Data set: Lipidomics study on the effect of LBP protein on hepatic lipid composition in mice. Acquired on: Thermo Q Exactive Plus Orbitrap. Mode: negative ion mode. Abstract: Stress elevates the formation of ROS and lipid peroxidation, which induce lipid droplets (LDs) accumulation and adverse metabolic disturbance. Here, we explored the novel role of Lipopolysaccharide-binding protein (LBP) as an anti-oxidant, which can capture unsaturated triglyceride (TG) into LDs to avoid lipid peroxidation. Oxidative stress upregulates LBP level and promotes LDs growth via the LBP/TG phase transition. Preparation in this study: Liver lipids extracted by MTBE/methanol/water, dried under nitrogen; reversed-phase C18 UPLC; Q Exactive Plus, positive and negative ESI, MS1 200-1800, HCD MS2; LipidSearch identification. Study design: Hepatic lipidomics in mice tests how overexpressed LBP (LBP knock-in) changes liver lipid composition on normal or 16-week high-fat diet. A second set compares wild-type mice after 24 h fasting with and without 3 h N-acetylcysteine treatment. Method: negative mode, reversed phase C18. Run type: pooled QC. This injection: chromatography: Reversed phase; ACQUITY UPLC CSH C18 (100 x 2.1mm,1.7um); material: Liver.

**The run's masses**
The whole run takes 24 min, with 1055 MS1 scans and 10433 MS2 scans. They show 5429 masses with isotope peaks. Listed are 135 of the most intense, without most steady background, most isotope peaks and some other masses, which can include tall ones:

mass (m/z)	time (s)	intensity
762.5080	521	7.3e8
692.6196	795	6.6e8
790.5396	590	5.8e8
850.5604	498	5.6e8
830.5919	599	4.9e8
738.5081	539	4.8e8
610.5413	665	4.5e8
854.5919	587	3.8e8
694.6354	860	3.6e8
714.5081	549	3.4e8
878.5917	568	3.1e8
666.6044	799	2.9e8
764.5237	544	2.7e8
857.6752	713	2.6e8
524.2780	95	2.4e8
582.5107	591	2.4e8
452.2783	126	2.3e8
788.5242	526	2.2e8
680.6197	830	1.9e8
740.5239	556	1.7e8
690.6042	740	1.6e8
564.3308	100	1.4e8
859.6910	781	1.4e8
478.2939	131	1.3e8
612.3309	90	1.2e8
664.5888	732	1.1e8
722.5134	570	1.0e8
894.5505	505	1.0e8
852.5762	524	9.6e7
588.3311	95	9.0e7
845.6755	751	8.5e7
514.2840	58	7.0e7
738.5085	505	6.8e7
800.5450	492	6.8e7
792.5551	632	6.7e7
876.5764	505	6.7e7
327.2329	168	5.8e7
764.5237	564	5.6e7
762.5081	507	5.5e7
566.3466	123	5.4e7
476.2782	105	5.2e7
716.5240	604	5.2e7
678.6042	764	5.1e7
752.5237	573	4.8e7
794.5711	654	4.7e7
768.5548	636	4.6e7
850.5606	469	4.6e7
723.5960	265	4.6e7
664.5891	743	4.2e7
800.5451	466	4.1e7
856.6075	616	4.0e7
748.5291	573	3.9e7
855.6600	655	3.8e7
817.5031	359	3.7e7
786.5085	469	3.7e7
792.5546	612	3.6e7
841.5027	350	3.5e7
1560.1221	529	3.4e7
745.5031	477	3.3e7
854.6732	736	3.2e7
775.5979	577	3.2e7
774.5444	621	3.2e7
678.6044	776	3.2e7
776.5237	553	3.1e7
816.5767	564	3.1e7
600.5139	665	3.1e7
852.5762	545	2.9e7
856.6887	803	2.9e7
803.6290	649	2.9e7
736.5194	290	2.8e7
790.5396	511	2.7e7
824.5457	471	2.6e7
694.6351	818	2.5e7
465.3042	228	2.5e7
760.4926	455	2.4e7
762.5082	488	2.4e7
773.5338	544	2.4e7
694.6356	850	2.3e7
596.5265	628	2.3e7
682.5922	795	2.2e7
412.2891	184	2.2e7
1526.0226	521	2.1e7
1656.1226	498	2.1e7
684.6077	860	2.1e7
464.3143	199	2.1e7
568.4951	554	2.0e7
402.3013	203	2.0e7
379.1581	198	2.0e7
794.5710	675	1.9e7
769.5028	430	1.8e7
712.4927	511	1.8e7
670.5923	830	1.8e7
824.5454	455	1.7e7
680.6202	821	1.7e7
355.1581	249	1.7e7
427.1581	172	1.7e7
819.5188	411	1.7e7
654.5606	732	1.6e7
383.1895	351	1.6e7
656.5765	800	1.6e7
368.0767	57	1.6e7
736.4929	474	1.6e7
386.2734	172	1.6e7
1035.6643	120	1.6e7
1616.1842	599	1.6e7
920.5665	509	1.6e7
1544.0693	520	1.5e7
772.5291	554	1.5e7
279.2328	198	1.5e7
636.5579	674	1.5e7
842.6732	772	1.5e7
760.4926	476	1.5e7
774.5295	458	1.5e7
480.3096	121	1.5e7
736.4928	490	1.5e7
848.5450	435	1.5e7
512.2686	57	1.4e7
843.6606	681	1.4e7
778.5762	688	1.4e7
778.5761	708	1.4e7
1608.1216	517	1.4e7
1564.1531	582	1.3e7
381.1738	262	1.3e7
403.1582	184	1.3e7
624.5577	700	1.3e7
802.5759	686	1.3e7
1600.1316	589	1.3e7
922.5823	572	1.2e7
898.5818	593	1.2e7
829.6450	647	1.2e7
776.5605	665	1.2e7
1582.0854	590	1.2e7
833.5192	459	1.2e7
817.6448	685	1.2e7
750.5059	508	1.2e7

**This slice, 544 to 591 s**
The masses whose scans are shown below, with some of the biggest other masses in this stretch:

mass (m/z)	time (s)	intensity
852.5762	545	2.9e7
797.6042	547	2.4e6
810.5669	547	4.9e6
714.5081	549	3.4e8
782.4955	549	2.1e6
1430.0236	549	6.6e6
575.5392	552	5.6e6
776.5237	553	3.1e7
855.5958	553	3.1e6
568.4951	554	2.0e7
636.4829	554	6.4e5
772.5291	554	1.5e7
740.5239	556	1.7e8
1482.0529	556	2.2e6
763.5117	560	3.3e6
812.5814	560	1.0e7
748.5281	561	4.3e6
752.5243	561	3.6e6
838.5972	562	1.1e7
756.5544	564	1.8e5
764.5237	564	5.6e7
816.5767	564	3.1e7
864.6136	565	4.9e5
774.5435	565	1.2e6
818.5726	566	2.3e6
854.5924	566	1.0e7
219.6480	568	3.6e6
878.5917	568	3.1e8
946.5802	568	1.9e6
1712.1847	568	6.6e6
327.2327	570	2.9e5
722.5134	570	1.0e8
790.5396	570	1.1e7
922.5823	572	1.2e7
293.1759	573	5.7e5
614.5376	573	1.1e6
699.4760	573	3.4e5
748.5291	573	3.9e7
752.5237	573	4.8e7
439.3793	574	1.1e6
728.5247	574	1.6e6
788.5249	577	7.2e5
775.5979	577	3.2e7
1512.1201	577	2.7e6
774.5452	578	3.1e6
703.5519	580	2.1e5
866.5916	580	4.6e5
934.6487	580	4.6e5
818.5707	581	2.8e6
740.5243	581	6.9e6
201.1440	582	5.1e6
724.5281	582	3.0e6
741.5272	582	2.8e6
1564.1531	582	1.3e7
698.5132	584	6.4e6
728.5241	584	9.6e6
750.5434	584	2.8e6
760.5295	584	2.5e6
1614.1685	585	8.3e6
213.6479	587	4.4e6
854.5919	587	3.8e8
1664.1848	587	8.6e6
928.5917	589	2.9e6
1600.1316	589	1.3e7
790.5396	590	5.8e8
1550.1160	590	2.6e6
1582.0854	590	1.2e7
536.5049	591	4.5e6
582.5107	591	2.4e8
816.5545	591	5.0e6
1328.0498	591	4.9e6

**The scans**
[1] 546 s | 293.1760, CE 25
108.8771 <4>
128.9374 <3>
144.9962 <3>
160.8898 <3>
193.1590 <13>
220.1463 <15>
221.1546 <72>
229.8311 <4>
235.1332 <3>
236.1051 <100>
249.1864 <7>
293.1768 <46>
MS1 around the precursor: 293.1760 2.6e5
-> Ion C17H25O4-, likely [M-H]- of C17H26O4; structure open. Confidence 0.97.
Peak assignments:
- m/z 193.1590 C13H21O-
- m/z 220.1463 C14H20O2-•
- m/z 221.1546 C14H21O2- (loss of C3H4O2)
- m/z 236.1051 C13H16O4-•
- m/z 249.1864 C16H25O2- (loss of CO2)
- m/z 293.1768 C17H25O4- precursor
Chance of each structure for C17H26O4 [M-H]-:
- CC(C)(C)C1=CC(O)(CCC(=O)O)C=C(C(C)(C)C)C1=O (0.36)
- CCOC(=O)C1=CC(O)(C(C)(C)C)C(=O)C(C(C)(C)C)=C1 (0.04)
- (3,5-ditert-butyl-4-hydroxyphenyl) 3-hydroxypropanoate, CC(C)(C)c1cc(OC(=O)CCO)cc(C(C)(C)C)c1O (0.04)
- not listed (0.56)

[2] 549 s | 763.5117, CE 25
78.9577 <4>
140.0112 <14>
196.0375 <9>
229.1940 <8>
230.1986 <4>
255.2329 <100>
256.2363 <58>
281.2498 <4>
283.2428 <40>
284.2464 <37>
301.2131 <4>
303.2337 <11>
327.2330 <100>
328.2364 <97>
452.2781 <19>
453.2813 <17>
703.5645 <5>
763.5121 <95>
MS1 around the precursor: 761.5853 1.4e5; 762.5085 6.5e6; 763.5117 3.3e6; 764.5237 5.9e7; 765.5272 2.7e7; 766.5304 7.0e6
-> Probably PE 38:6, C43H74NO8P, as [M-H]-. What was isolated is the M+1 isotope of that ion. Confidence 0.84.

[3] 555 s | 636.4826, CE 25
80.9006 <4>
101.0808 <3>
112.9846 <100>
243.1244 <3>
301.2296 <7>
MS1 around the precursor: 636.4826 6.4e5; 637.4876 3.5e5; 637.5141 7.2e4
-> Tentative composition C35H67NNaO7-. This ion alone may not settle the call. Confidence 0.83.
Peak assignments:
- m/z 112.9846 C2H2NaO4-

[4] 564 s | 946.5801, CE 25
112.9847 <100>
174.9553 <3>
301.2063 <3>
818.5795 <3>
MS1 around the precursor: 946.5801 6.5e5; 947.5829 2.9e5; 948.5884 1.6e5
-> Ion formula C50H86NNaO12P-; adduct and structure open. This ion alone may not settle the call. Confidence 0.96.
Peak assignments:
- m/z 112.9847 C2H2NaO4-

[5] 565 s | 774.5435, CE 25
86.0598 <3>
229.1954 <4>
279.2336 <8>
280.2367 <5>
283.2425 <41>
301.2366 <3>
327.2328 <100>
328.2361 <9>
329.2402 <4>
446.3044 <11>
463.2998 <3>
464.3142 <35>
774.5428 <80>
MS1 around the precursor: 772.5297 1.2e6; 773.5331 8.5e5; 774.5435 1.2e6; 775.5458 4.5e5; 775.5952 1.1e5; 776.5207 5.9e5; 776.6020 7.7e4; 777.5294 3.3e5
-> Tentatively the lipid PE O-40:7 (C45H78NO7P, [M-H]-). Confidence 0.57.
Peak assignments:
- m/z 229.1954 C17H25-
- m/z 279.2336 C18H31O2-
- m/z 283.2425 C21H31-
- m/z 327.2328 C22H31O2-
- m/z 446.3044 C23H45NO5P-
- m/z 464.3142 C23H47NO6P-
- m/z 774.5428 C45H77NO7P- precursor

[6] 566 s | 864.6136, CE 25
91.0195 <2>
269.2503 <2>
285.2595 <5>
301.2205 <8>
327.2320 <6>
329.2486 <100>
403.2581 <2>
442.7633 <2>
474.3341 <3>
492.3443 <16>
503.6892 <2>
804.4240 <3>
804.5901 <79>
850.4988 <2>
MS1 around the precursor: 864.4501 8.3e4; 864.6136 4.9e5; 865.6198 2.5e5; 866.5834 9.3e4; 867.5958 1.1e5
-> Ion C49H87NO9P-, likely [M+HCOO]- of C48H86NO7P; structure open. Confidence 0.96. Likely class: Glycerophospholipids.
Peak assignments:
- m/z 285.2595 C21H33-
- m/z 327.2320 C22H31O2-
- m/z 329.2486 C22H33O2-
- m/z 492.3443 C25H51NO6P-
- m/z 804.5901 C47H83NO7P- (loss of C2H4O2)

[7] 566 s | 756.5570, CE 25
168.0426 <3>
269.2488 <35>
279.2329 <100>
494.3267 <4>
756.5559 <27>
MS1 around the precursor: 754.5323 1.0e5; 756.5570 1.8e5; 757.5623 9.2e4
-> Ion C42H79NO8P-, likely [M-H]- of C42H80NO8P; structure open. Confidence 0.99. Likely class: Glycerophospholipids.
Peak assignments:
- m/z 269.2488 C17H33O2-
- m/z 279.2329 C18H31O2-
- m/z 756.5559 C42H79NO8P- precursor

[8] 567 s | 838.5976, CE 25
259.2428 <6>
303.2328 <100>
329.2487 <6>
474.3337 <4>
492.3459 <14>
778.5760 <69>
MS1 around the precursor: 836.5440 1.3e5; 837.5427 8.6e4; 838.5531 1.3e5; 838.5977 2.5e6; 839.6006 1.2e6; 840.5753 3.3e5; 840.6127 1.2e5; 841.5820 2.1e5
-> Ion C47H85NO9P-, likely [M+HCOO]- of C46H84NO7P; structure open. Confidence 0.93.
Peak assignments:
- m/z 259.2428 C19H31-
- m/z 303.2328 C20H31O2-
- m/z 329.2487 C22H33O2-
- m/z 474.3337 C25H49NO5P-
- m/z 492.3459 C25H51NO6P-
- m/z 778.5760 C45H81NO7P- (loss of C2H4O2)

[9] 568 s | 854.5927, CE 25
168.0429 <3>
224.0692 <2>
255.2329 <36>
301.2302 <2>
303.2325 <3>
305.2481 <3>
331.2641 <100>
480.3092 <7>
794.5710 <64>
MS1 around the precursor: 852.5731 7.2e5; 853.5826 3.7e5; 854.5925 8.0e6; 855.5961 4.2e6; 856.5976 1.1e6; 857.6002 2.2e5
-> PC 16:0_22:4, C46H84NO8P, [M+HCOO]-; phosphatidylcholine by its class-specific fragments.
Peak assignments:
- m/z 255.2329 C16H31O2-
- m/z 331.2641 C22H35O2-
- m/z 480.3092 C23H47NO7P-
- m/z 794.5710 C45H81NO8P- (loss of C2H4O2)

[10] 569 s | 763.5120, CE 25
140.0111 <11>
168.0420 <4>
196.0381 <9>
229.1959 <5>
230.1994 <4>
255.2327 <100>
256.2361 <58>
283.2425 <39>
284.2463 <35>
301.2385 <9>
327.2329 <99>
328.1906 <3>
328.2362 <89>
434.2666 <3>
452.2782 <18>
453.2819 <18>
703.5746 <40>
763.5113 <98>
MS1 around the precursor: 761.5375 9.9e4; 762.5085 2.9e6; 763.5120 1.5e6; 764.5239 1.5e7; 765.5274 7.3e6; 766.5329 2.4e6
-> Probably PE 38:6, C43H74NO8P, as [M-H]-. What was isolated is the M+1 isotope of that ion. Confidence 0.84.

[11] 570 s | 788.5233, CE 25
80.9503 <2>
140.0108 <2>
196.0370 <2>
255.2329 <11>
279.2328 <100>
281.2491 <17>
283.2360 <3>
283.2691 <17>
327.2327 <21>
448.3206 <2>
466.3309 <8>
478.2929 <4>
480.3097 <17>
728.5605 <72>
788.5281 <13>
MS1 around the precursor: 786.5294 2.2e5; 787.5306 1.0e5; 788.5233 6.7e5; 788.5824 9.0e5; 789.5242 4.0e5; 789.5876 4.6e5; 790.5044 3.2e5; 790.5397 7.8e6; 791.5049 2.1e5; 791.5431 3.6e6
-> Ion C45H75NO8P-, likely [M-H]- of C45H76NO8P; structure open. Confidence 0.97. Likely class: Glycerophospholipids.
Peak assignments:
- m/z 255.2329 C16H31O2-
- m/z 279.2328 C18H31O2-
- m/z 281.2491 C18H33O2-
- m/z 327.2327 C22H31O2-
- m/z 478.2929 C23H45NO7P-
- m/z 480.3097 C23H47NO7P-
- m/z 788.5281 C45H75NO8P- precursor

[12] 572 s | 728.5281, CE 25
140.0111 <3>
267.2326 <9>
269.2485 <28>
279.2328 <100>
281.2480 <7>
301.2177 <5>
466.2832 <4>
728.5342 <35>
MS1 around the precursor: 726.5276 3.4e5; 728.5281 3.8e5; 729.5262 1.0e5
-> Tentative composition C38H73F3NO8-. This ion alone may not settle the call. Confidence 0.86.
Peak assignments:
- m/z 267.2326 C17H31O2-
- m/z 269.2485 C17H33O2-
- m/z 279.2328 C18H31O2-
- m/z 281.2480 C18H33O2-
- m/z 728.5342 C38H73F3NO8- precursor

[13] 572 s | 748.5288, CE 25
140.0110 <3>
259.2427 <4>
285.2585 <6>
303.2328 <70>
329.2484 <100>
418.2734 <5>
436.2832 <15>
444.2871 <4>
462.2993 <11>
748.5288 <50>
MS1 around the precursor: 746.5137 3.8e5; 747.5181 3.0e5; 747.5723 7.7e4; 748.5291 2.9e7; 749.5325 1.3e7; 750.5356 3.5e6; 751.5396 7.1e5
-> Ion C43H75NO7P-, likely [M-H]- of C43H76NO7P; structure open. Confidence 1.00.
Peak assignments:
- m/z 259.2427 C19H31-
- m/z 285.2585 C21H33-
- m/z 303.2328 C20H31O2-
- m/z 329.2484 C22H33O2-
- m/z 418.2734 C21H41NO5P-
- m/z 436.2832 C21H43NO6P-
- m/z 462.2993 C23H45NO6P-
- m/z 748.5288 C43H75NO7P- precursor

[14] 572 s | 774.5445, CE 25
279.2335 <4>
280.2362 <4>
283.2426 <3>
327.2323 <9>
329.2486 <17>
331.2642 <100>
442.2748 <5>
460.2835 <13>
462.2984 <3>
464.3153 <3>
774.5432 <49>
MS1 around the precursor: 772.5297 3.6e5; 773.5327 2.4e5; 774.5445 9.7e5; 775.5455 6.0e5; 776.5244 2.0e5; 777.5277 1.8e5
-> Tentatively the lipid PE O-40:7 (C45H78NO7P, [M-H]-). Confidence 0.52.
Peak assignments:
- m/z 327.2323 C22H31O2-
- m/z 329.2486 C22H33O2-
- m/z 331.2642 C22H35O2-
- m/z 460.2835 C23H43NO6P-
- m/z 774.5432 C45H77NO7P- precursor

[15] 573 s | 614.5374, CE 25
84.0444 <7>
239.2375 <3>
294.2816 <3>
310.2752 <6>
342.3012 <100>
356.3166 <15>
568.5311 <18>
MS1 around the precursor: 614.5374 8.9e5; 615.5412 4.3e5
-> Ion formula C36H72NO6-; adduct and structure open. Confidence 1.00. Likely class: Sphingolipids.
Peak assignments:
- m/z 310.2752 C19H36NO2-
- m/z 342.3012 C20H40NO3-
- m/z 356.3166 C21H42NO3-
- m/z 568.5311 C35H70NO4- (loss of CH2O2)

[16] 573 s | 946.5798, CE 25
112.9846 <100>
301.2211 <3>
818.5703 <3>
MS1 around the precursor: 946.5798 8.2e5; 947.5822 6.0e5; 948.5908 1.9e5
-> Tentative composition C50H86NNaO12P-. This ion alone may not settle the call. Confidence 0.82.
Peak assignments:
- m/z 112.9846 C2H2NaO4-

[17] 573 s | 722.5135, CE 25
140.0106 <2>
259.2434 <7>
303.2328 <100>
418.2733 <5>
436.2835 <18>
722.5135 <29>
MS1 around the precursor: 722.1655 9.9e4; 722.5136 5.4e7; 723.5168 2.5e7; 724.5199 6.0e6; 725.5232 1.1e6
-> Ion formula C41H73NO7P-; adduct and structure open. Confidence 1.00. Likely class: Glycerophospholipids.
Peak assignments:
- m/z 259.2434 C19H31-
- m/z 303.2328 C20H31O2-
- m/z 418.2733 C21H41NO5P-
- m/z 436.2835 C21H43NO6P-
- m/z 722.5135 C41H73NO7P- precursor

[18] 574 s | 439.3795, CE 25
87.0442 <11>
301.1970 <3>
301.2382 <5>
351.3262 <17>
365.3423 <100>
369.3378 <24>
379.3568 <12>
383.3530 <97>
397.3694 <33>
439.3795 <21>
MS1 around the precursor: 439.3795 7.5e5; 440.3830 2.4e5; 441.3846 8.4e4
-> Ion formula C27H51O4-; adduct and structure open. Confidence 1.00.
Peak assignments:
- m/z 87.0442 C4H7O2-
- m/z 301.2382 C17H33O4-
- m/z 351.3262 C23H43O2- (loss of C4H8O2)
- m/z 365.3423 C24H45O2- (loss of C3H6O2)
- m/z 369.3378 C23H45O3- (loss of C4H6O)
- m/z 379.3568 C25H47O2- (loss of C2H4O2)
- m/z 383.3530 C24H47O3- (loss of C3H4O)
- m/z 397.3694 C25H49O3- (loss of C2H2O)
- m/z 439.3795 C27H51O4- precursor

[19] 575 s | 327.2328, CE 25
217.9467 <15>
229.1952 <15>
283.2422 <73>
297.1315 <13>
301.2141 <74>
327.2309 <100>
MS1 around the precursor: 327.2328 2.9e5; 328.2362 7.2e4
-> Ion formula C22H31O2-; adduct and structure open. A better scan would help confirm this.

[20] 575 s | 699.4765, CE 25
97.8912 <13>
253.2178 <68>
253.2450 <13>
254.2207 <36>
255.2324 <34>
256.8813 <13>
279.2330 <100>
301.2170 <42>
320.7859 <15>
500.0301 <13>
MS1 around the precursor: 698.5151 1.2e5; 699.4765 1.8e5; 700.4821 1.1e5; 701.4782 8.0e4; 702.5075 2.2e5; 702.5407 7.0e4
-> Formula candidates: C43H68ClO5-, score 0.21.

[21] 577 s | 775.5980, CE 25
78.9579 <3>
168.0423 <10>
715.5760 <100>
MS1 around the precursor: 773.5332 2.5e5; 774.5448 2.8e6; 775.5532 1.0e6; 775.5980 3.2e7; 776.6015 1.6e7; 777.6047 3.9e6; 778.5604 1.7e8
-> [M+HCOO]- of SM 36:1;O2, C41H83N2O6P (rule-based lipid annotation).
Peak assignments:
- m/z 168.0423 C4H11NO4P-
- m/z 715.5760 C40H80N2O6P- (loss of C2H4O2)

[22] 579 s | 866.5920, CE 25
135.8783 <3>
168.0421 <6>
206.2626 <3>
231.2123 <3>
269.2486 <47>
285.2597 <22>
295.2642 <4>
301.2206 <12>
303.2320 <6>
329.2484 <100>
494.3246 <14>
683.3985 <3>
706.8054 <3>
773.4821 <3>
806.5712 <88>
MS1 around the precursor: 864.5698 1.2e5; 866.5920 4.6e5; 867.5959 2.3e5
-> The fragments point to phosphatidylcholine: PC 17:0_22:5, C47H84NO8P, [M+HCOO]-.
Peak assignments:
- m/z 168.0421 C4H11NO4P-
- m/z 269.2486 C17H33O2-
- m/z 303.2320 C20H31O2-
- m/z 329.2484 C22H33O2-
- m/z 494.3246 C24H49NO7P-
- m/z 806.5712 C46H81NO8P- (loss of C2H4O2)

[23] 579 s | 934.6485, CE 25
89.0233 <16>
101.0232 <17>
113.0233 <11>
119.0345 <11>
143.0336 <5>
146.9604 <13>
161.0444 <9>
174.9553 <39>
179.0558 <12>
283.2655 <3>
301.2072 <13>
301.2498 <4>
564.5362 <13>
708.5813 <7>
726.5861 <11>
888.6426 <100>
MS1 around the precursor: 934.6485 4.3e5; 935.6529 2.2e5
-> Ion formula C49H92NO15-; adduct and structure open. Confidence 0.96. Likely class: Sphingolipids.
Peak assignments:
- m/z 119.0345 C4H7O4-
- m/z 161.0444 C6H9O5-
- m/z 179.0558 C6H11O6-
- m/z 564.5362 C36H70NO3-
- m/z 726.5861 C42H80NO8-
- m/z 888.6426 C48H90NO13- (loss of CH2O2)

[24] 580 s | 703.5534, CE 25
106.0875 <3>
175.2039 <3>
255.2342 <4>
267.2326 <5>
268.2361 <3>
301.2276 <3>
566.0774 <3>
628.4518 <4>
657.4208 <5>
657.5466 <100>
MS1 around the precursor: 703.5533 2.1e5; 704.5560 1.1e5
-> Tentative composition C43H75O7-. A better scan would help confirm this. Confidence 0.90.
Peak assignments:
- m/z 267.2326 C17H31O2-
- m/z 657.5466 C42H73O5- (loss of CH2O2)

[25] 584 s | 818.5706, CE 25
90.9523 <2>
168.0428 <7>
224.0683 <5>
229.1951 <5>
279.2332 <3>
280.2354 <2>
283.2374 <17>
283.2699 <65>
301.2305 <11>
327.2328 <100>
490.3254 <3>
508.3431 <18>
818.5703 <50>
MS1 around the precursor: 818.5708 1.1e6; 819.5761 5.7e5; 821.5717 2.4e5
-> Ion C47H81NO8P-, likely [M-H]- of C47H82NO8P; structure open. Confidence 0.97. Likely class: Glycerophospholipids.
Peak assignments:
- m/z 168.0428 C4H11NO4P-
- m/z 224.0683 C7H15NO5P-
- m/z 229.1951 C17H25-
- m/z 327.2328 C22H31O2-
- m/z 508.3431 C32H46NO4-
- m/z 818.5703 C47H81NO8P- precursor

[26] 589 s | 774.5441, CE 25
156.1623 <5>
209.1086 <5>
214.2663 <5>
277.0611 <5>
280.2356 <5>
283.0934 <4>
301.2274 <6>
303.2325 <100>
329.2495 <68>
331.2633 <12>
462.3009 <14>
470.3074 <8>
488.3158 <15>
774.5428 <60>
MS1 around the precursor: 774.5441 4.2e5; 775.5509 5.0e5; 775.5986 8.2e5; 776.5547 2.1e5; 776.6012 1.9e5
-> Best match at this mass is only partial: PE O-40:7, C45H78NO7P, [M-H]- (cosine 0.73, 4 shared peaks).

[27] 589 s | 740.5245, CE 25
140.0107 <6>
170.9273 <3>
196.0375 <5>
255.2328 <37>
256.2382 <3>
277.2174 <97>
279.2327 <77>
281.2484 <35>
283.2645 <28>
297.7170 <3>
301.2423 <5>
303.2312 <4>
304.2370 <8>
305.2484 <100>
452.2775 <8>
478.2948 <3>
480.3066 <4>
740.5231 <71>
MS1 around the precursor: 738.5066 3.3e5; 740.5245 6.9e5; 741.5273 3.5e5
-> phosphatidylethanolamine; PE 36:3; C41H76NO8P; [M-H]-. Sum composition; the individual chains are not resolved.
Peak assignments:
- m/z 140.0107 C2H7NO4P-
- m/z 196.0375 C5H11NO5P-
- m/z 255.2328 C16H31O2-
- m/z 277.2174 C18H29O2-
- m/z 279.2327 C18H31O2-
- m/z 281.2484 C18H33O2-
- m/z 283.2645 C18H35O2-
- m/z 305.2484 C20H33O2-
- m/z 452.2775 C21H43NO7P-
- m/z 740.5231 C41H75NO8P- precursor

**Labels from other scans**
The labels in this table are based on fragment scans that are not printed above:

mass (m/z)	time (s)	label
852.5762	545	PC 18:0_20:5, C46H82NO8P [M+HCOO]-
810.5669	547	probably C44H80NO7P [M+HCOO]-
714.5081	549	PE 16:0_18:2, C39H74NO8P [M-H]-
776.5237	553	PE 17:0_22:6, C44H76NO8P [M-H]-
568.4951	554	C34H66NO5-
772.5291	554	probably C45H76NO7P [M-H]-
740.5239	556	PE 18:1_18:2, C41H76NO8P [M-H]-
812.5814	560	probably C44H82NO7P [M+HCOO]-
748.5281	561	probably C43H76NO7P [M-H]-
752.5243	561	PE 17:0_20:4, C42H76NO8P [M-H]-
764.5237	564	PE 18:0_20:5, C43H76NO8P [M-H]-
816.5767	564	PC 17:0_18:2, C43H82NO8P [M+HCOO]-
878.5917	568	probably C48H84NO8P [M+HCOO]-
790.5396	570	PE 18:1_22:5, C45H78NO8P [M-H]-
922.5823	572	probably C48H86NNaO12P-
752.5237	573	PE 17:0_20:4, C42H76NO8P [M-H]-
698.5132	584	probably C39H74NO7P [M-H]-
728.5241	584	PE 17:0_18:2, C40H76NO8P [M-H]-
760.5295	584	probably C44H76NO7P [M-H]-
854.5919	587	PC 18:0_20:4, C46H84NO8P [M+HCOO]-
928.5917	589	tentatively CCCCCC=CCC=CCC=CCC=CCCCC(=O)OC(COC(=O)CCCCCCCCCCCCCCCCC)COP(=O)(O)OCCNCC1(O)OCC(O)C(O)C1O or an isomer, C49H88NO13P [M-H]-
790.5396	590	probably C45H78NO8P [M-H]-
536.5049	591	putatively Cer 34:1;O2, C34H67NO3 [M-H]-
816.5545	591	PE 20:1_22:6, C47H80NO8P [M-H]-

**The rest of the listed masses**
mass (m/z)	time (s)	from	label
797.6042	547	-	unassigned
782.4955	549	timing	probably [M-H+HCOONa]- of the molecule that gives 714.5081 (PE 16:0_18:2)
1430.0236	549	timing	probably [2M-H]- of the molecule that gives 714.5081 (PE 16:0_18:2)
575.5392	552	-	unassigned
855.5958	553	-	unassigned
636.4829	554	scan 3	tentatively C35H67NNaO7-
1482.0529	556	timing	probably [2M-H]- of the molecule that gives 740.5239 (PE 18:1_18:2)
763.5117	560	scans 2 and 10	perhaps an isotope peak of C43H73NO8P-
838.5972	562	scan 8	probably C46H84NO7P [M+HCOO]-
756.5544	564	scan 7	probably C42H80NO8P [M-H]-
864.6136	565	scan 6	probably C48H86NO7P [M+HCOO]-
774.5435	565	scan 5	tentatively PE O-40:7, C45H78NO7P [M-H]-
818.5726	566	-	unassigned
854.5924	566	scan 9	PC 16:0_22:4, C46H84NO8P [M+HCOO]-
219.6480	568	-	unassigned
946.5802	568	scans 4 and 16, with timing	probably [M+HCOO+HCOONa]- of the molecule that gives 878.5917 (C48H84NO8P)
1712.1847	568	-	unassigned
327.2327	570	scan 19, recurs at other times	probably C22H31O2- (perhaps background, or a peak's tail)
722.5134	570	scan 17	C41H73NO7P-
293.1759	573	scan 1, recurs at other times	probably C17H26O4 [M-H]- (perhaps background, or a peak's tail)
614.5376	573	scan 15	C36H72NO6-
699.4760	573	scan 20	unassigned
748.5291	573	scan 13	probably C43H76NO7P [M-H]-
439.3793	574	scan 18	C27H51O4-
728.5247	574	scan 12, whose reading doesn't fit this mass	unassigned
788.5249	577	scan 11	probably C45H76NO8P [M-H]-
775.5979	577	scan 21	SM 36:1;O2, C41H83N2O6P [M+HCOO]-
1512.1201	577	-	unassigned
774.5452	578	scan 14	tentatively PE O-40:7, C45H78NO7P [M-H]-
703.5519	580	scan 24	tentatively C43H75O7-
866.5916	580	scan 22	PC 17:0_22:5, C47H84NO8P [M+HCOO]-
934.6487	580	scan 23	C49H92NO15-
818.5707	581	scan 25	probably C47H82NO8P [M-H]-
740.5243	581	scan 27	PE 36:3, C41H76NO8P [M-H]-
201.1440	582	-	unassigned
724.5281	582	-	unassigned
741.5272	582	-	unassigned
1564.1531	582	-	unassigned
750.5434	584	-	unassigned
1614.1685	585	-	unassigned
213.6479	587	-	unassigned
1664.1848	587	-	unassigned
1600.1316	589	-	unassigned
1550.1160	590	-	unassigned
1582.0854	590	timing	probably [2M-H]- of the molecule that gives 790.5396 (C45H78NO8P)
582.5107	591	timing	probably [M+HCOO]- of the molecule that gives 536.5049 (putatively Cer 34:1;O2)
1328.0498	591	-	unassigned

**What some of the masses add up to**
- At 549 s, 3 masses probably come from one molecule, PE 16:0_18:2 (C39H74NO8P): 714.5081 [M-H]-, 782.4955 [M-H+HCOONa]- and 1430.0236 [2M-H]-.
- At 556 s, 2 masses probably come from one molecule, PE 18:1_18:2 (C41H76NO8P): 740.5239 [M-H]- and 1482.0529 [2M-H]-.
- At 568 s, 2 masses probably come from one molecule, C48H84NO8P: 878.5917 [M+HCOO]- and 946.5802 [M+HCOO+HCOONa]-.
- At 590 s, 2 masses probably come from one molecule, C45H78NO8P: 790.5396 [M-H]- and 1582.0854 [2M-H]-.
- At 591 s, 2 masses probably come from one molecule, putatively Cer 34:1;O2 (C34H67NO3): 536.5049 [M-H]- and 582.5107 [M+HCOO]-.